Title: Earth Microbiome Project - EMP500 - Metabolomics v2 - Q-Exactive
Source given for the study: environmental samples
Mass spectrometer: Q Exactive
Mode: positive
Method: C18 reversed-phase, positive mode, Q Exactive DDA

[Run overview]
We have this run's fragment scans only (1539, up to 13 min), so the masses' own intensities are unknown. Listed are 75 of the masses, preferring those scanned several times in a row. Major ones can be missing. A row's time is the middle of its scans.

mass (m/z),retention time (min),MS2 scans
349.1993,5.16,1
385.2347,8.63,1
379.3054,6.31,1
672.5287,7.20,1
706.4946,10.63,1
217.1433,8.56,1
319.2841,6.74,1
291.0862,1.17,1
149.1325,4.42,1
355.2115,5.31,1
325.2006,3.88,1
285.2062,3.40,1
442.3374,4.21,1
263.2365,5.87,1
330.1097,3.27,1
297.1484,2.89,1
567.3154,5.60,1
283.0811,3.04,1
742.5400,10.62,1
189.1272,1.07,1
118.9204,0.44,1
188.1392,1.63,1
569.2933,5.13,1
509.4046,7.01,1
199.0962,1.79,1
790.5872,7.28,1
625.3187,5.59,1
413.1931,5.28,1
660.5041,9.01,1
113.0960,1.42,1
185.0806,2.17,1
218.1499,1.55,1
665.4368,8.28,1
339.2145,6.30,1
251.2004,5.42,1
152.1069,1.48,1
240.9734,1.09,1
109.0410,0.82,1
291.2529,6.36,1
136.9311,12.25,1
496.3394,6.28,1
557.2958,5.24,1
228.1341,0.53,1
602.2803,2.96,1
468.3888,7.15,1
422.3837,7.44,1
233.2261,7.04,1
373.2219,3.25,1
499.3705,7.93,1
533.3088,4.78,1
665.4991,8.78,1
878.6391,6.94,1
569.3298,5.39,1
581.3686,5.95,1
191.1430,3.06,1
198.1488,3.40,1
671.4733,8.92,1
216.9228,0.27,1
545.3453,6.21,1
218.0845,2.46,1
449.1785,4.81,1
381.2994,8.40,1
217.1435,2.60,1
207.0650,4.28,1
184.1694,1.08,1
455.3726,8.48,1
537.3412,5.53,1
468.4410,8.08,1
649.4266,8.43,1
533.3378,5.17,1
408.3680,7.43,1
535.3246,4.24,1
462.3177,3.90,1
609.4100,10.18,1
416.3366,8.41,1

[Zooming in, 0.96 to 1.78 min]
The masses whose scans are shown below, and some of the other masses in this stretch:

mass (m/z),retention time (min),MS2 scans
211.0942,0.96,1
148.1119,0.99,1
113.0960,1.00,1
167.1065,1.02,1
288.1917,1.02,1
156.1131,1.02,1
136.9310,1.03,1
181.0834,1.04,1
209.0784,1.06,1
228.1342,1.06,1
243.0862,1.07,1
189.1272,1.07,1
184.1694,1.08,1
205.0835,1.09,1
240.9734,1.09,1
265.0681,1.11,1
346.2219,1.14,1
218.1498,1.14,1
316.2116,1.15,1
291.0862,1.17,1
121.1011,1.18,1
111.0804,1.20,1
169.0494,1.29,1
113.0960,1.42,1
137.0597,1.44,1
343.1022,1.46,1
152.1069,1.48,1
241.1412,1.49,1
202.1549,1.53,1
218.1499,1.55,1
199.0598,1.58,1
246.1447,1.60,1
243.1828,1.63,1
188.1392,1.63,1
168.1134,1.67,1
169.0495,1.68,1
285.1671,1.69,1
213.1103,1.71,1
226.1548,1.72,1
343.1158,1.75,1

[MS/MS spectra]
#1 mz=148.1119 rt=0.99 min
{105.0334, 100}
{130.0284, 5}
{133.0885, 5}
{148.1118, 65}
Tentative composition C10H14N+. Possibly formed in the source. Some main peaks are unassigned, so the spectrum may be mixed.

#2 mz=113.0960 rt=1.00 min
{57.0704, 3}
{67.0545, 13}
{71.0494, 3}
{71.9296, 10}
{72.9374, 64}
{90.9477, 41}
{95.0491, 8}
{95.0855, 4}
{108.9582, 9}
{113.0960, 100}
Tentative composition C7H13O+.

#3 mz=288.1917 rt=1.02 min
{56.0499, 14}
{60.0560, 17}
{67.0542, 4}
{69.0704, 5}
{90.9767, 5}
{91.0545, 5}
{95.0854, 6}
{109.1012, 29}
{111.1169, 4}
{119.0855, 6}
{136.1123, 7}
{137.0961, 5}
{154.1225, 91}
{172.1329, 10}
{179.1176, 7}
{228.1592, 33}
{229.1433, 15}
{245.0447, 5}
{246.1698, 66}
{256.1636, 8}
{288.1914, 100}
Tentative composition C13H26N3O4+. Estimated probability 0.70.
Peaks:
  56.0499: C3H6N+
  67.0542: C5H7+
  69.0704: C5H9+
  91.0545: C7H7+
  95.0854: C7H11+ (loss of C6H15N3O4)
  109.1012: C8H13+ (loss of C5H13N3O4)
  111.1169: C8H15+ (loss of C5H11N3O4)
  119.0855: C9H11+
  136.1123: C9H14N+ (loss of C4H12N2O4)
  137.0961: C9H13O+ (loss of C4H13N3O3)
  154.1225: C9H16NO+ (loss of C4H10N2O3)
  172.1329: C9H18NO2+ (loss of C4H8N2O2)
  179.1176: C10H15N2O+
  228.1592: C12H22NO3+ (loss of CH4N2O)
  229.1433: C12H21O4+ (loss of CH5N3)
  246.1698: C12H24NO4+ (loss of CH2N2)
  288.1914: precursor

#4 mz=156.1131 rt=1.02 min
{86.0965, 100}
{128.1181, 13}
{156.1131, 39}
Ion C7H14N3O+, likely [M+H]+ of C7H13N3O; structure open. Estimated probability 0.98.
Peaks:
  86.0965: C5H12N+ (loss of C2H2N2O)
  128.1181: C6H14N3+ (loss of CO)
  156.1131: precursor
Structure candidates for C7H13N3O [M+H]+, most likely first:
  2-amino-4-butyl-1,4-dihydroimidazol-5-one, CCCCC1N=C(N)NC1=O 15%
  2-amino-4,4-diethyl-1H-imidazol-5-one, CCC1(CC)N=C(N)NC1=O 10%
  2-amino-4-(2-methylpropyl)-1,4-dihydroimidazol-5-one, CC(C)CC1N=C(N)NC1=O 5%
  none of these 70%

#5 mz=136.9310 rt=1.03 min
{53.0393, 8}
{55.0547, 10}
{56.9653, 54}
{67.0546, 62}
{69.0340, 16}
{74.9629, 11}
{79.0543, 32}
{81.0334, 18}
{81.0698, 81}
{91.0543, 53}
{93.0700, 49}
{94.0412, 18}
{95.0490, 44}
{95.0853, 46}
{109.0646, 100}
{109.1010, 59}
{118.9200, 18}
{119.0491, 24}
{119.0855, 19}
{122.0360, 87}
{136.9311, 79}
Mass differences fit H2O to 118.9200, HPO3 to 56.9653. No formula scored well. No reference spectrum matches.

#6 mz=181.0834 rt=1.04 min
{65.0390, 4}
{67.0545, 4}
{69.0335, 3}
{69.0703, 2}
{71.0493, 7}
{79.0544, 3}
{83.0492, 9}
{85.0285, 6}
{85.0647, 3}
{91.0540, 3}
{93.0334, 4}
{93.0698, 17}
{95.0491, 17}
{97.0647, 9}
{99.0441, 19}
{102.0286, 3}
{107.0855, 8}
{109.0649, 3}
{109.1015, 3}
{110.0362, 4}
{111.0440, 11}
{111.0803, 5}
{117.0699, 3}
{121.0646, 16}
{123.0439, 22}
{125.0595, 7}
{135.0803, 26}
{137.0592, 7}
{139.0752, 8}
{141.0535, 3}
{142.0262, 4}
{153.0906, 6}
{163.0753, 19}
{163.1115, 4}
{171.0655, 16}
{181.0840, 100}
Fragments with one fitting formula: 125.0595 C7H9O2+, 123.0439 C7H7O2+, 111.0803 C7H11O+, 111.0440 C6H7O2+, 109.1015 C8H13+, 109.0649 C7H9O+, 99.0441 C5H7O2+, 97.0647 C6H9O+, 85.0647 C5H9O+, 85.0285 C4H5O2+, 83.0492 C5H7O+, 71.0493 C4H7O+, 69.0703 C5H9+, 69.0335 C4H5O+, 67.0545 C5H7+. No formula scored well. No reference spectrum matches.

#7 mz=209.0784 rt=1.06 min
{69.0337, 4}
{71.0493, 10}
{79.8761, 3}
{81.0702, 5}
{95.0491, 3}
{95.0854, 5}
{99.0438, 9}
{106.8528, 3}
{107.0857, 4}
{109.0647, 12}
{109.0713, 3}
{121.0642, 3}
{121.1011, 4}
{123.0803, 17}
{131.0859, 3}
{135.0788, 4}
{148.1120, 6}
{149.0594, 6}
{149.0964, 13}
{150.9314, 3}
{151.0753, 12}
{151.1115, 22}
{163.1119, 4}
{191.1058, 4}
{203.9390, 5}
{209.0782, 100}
Tentative composition C9H14NaO4+. Estimated probability 0.56.
Peaks:
  69.0337: C4H5O+ (loss of C5H9NaO3)
  71.0493: C4H7O+ (loss of C5H7NaO3)
  81.0702: C6H9+ (loss of C3H5NaO4)
  95.0491: C6H7O+ (loss of C3H7NaO3)
  95.0854: C7H11+ (loss of C2H3NaO4)
  99.0438: C5H7O2+ (loss of C4H7NaO2)
  107.0857: C8H11+ (loss of CH3NaO4)
  109.0647: C7H9O+ (loss of C2H5NaO3)
  121.0642: C8H9O+
  123.0803: C8H11O+ (loss of CH3NaO3)
  135.0788: C7H12NaO+ (loss of C2H2O3)
  149.0594: C9H9O2+
  151.0753: C9H11O2+
  209.0782: precursor

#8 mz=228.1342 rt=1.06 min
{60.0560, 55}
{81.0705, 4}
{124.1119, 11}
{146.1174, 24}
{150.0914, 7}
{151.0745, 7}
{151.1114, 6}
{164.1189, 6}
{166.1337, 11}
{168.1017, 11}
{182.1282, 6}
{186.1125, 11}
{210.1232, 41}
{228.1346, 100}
Ion formula C10H18N3O3+; adduct and structure open. Estimated probability 0.99.
Peaks:
  81.0705: C6H9+ (loss of C4H9N3O3)
  124.1119: C8H14N+ (loss of C2H4N2O3)
  146.1174: C7H16NO2+ (loss of C3H2N2O)
  150.0914: C9H12NO+ (loss of CH6N2O2)
  151.0745: C9H11O2+ (loss of CH7N3O)
  164.1189: C9H14N3+ (loss of CH2O2 + H2O)
  166.1337: C9H16N3+ (loss of CH2O3)
  168.1017: C9H14NO2+ (loss of CH4N2O)
  182.1282: C9H16N3O+ (loss of CH2O2)
  186.1125: C9H16NO3+ (loss of CH2N2)
  210.1232: C10H16N3O2+ (loss of H2O)
  228.1346: precursor

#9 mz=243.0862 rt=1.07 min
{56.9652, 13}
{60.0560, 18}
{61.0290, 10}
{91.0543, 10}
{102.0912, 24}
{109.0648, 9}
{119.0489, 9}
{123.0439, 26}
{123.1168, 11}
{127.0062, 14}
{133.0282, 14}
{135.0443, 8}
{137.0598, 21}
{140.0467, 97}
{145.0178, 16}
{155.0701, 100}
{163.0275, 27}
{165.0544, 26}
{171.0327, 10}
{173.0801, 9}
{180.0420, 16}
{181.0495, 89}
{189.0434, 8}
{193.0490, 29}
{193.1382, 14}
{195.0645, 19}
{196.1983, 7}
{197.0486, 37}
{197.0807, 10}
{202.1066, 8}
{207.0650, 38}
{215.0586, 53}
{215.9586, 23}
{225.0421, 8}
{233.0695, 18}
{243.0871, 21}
Ion C11H15O6+, likely [M+H]+ of C11H14O6; structure open. Estimated probability 0.95. Class: Organooxygen compounds.
Peaks:
  61.0290: C2H5O2+ (loss of C9H10O4)
  91.0543: C7H7+ (loss of C4H8O6)
  109.0648: C7H9O+ (loss of C4H6O5)
  119.0489: C8H7O+ (loss of C3H8O5)
  123.0439: C7H7O2+ (loss of C4H8O4)
  133.0282: C8H5O2+
  135.0443: C8H7O2+ (loss of C3H8O4)
  137.0598: C8H9O2+ (loss of C3H6O4)
  140.0467: C7H8O3+•
  155.0701: C8H11O3+ (loss of C3H4O3)
  165.0544: C9H9O3+ (loss of C2H6O3)
  173.0801: C8H13O4+ (loss of C3H2O2)
  180.0420: C9H8O4+•
  181.0495: C9H9O4+ (loss of C2H6O2)
  193.0490: C10H9O4+
  195.0645: C10H11O4+ (loss of CH4O2)
  197.0807: C10H13O4+ (loss of CH2O2)
  207.0650: C11H11O4+ (loss of 2 H2O)
  243.0871: precursor
Structure candidates for C11H14O6 [M+H]+, most likely first:
  2,3-dihydroxy-1-(4-hydroxy-3,5-dimethoxyphenyl)propan-1-one, COc1cc(C(=O)C(O)CO)cc(OC)c1O 48%
  methyl 2-hydroxy-2-(4-hydroxy-3,5-dimethoxyphenyl)acetate, COC(=O)C(O)c1cc(OC)c(O)c(OC)c1 4%
  none of these 48%

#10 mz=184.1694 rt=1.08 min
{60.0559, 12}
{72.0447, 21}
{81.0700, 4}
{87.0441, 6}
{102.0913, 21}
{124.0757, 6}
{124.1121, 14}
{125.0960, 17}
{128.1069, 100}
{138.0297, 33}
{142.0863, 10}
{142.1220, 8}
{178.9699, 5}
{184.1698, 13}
Ion C11H22NO+, likely [M+H]+ of C11H21NO; structure open. Estimated probability 0.76.
Peaks:
  72.0447: C3H6NO+ (loss of C8H16)
  81.0700: C6H9+ (loss of C5H13NO)
  102.0913: C5H12NO+ (loss of C6H10)
  124.1121: C8H14N+ (loss of C3H8O)
  125.0960: C8H13O+ (loss of C3H9N)
  128.1069: C7H14NO+ (loss of C4H8)
  142.1220: C8H16NO+ (loss of C3H6)
  184.1698: precursor

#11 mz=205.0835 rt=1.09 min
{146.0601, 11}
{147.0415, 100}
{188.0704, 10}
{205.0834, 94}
Tentative composition C10H14NaO3+. A better scan would help confirm this. Estimated probability 0.79.
Peaks:
  147.0415: C7H8NaO2+ (loss of C3H6O)
  205.0834: precursor

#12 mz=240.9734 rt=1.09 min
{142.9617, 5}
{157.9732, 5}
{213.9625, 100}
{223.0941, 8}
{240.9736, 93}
Likely inorganic or metal-containing ion. Estimated probability 0.80.

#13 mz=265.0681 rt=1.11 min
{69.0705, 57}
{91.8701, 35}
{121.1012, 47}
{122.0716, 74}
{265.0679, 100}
Appears at about the same time as scan 9, and the two masses fit one molecule, C11H14O6, as [M+H]+ there and [M+Na]+ here. The ion is then C11H14NaO6+.
Peaks:
  69.0705: C5H9+ (loss of C6H5NaO6)
  122.0716: C8H10O+•
  265.0679: precursor

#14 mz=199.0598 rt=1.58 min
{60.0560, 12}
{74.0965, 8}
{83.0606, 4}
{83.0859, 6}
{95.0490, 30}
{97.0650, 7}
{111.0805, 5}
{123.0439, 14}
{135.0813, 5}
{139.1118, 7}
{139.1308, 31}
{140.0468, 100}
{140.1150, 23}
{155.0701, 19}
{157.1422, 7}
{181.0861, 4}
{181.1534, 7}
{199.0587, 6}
[M+H]+ of C9H10O5; a weak lead is Syringic acid, COc1cc(C(=O)O)cc(OC)c1O or something close to it. Estimated probability 0.60. Class: Benzene and substituted derivatives.
Peaks:
  83.0859: C6H11+ (loss of C3O5)
  95.0490: C6H7O+ (loss of C3H4O4)
  97.0650: C6H9O+ (loss of C3H2O4)
  111.0805: C7H11O+ (loss of C2O4)
  123.0439: C7H7O2+ (loss of C2H4O3)
  140.0468: C7H8O3+•
  155.0701: C8H11O3+ (loss of CO2)
  199.0587: precursor
Structure candidates for C9H10O5 [M+H]+, most likely first:
  Syringic acid, COc1cc(C(=O)O)cc(OC)c1O 39%
  3-Hydroxy-4,5-dimethoxybenzoic acid, COc1cc(C(=O)O)cc(O)c1OC 9%
  none of these 52%

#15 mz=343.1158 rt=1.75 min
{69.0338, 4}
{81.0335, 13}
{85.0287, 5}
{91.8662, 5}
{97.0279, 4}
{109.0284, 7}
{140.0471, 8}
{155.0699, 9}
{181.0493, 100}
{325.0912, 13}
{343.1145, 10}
Fragments with one fitting formula: 155.0699 C8H11O3+, 109.0284 C6H5O2+, 85.0287 C4H5O2+, 81.0335 C5H5O+. Candidate ion formulas, none certain: C17H20NaO6+ 0.12. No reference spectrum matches.

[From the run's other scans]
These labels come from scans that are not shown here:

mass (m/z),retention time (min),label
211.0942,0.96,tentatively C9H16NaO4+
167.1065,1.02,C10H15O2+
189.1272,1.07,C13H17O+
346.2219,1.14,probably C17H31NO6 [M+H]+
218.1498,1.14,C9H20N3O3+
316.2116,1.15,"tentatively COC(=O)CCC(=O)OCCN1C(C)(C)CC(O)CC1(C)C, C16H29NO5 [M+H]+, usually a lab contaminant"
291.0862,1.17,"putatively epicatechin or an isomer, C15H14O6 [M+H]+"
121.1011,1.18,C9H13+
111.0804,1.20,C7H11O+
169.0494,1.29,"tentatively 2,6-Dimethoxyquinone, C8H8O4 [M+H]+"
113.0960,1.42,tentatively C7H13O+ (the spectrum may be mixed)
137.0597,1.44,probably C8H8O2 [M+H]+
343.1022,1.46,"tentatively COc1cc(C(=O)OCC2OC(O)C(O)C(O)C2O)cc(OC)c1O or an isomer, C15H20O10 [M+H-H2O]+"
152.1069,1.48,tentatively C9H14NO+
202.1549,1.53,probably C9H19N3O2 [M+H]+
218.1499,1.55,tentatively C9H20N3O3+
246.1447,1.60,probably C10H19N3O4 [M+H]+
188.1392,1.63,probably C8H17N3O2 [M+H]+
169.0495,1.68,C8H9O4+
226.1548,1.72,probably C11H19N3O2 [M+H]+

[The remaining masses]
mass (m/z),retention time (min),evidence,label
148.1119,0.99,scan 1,tentatively C10H14N+ (the spectrum may be mixed)
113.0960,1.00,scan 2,tentatively C7H13O+
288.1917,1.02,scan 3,tentatively C13H26N3O4+
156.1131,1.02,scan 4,probably C7H13N3O [M+H]+
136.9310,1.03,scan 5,unassigned
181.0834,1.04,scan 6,unassigned
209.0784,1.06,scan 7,tentatively C9H14NaO4+
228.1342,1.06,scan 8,C10H18N3O3+
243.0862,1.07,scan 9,probably C11H14O6 [M+H]+
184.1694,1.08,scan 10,probably C11H21NO [M+H]+
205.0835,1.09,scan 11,tentatively C10H14NaO3+
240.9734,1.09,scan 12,probably an inorganic or metal-containing ion
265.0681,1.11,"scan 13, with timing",probably [M+Na]+ of the molecule that gives 243.0862 (C11H14O6)
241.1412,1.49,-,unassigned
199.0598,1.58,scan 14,"tentatively Syringic acid or an isomer, C9H10O5 [M+H]+"
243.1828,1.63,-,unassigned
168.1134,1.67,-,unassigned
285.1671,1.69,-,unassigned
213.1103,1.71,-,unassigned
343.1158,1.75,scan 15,unassigned

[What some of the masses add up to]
- At 1.07 min, 2 masses probably come from one molecule, C11H14O6: 243.0862 [M+H]+ and 265.0681 [M+Na]+.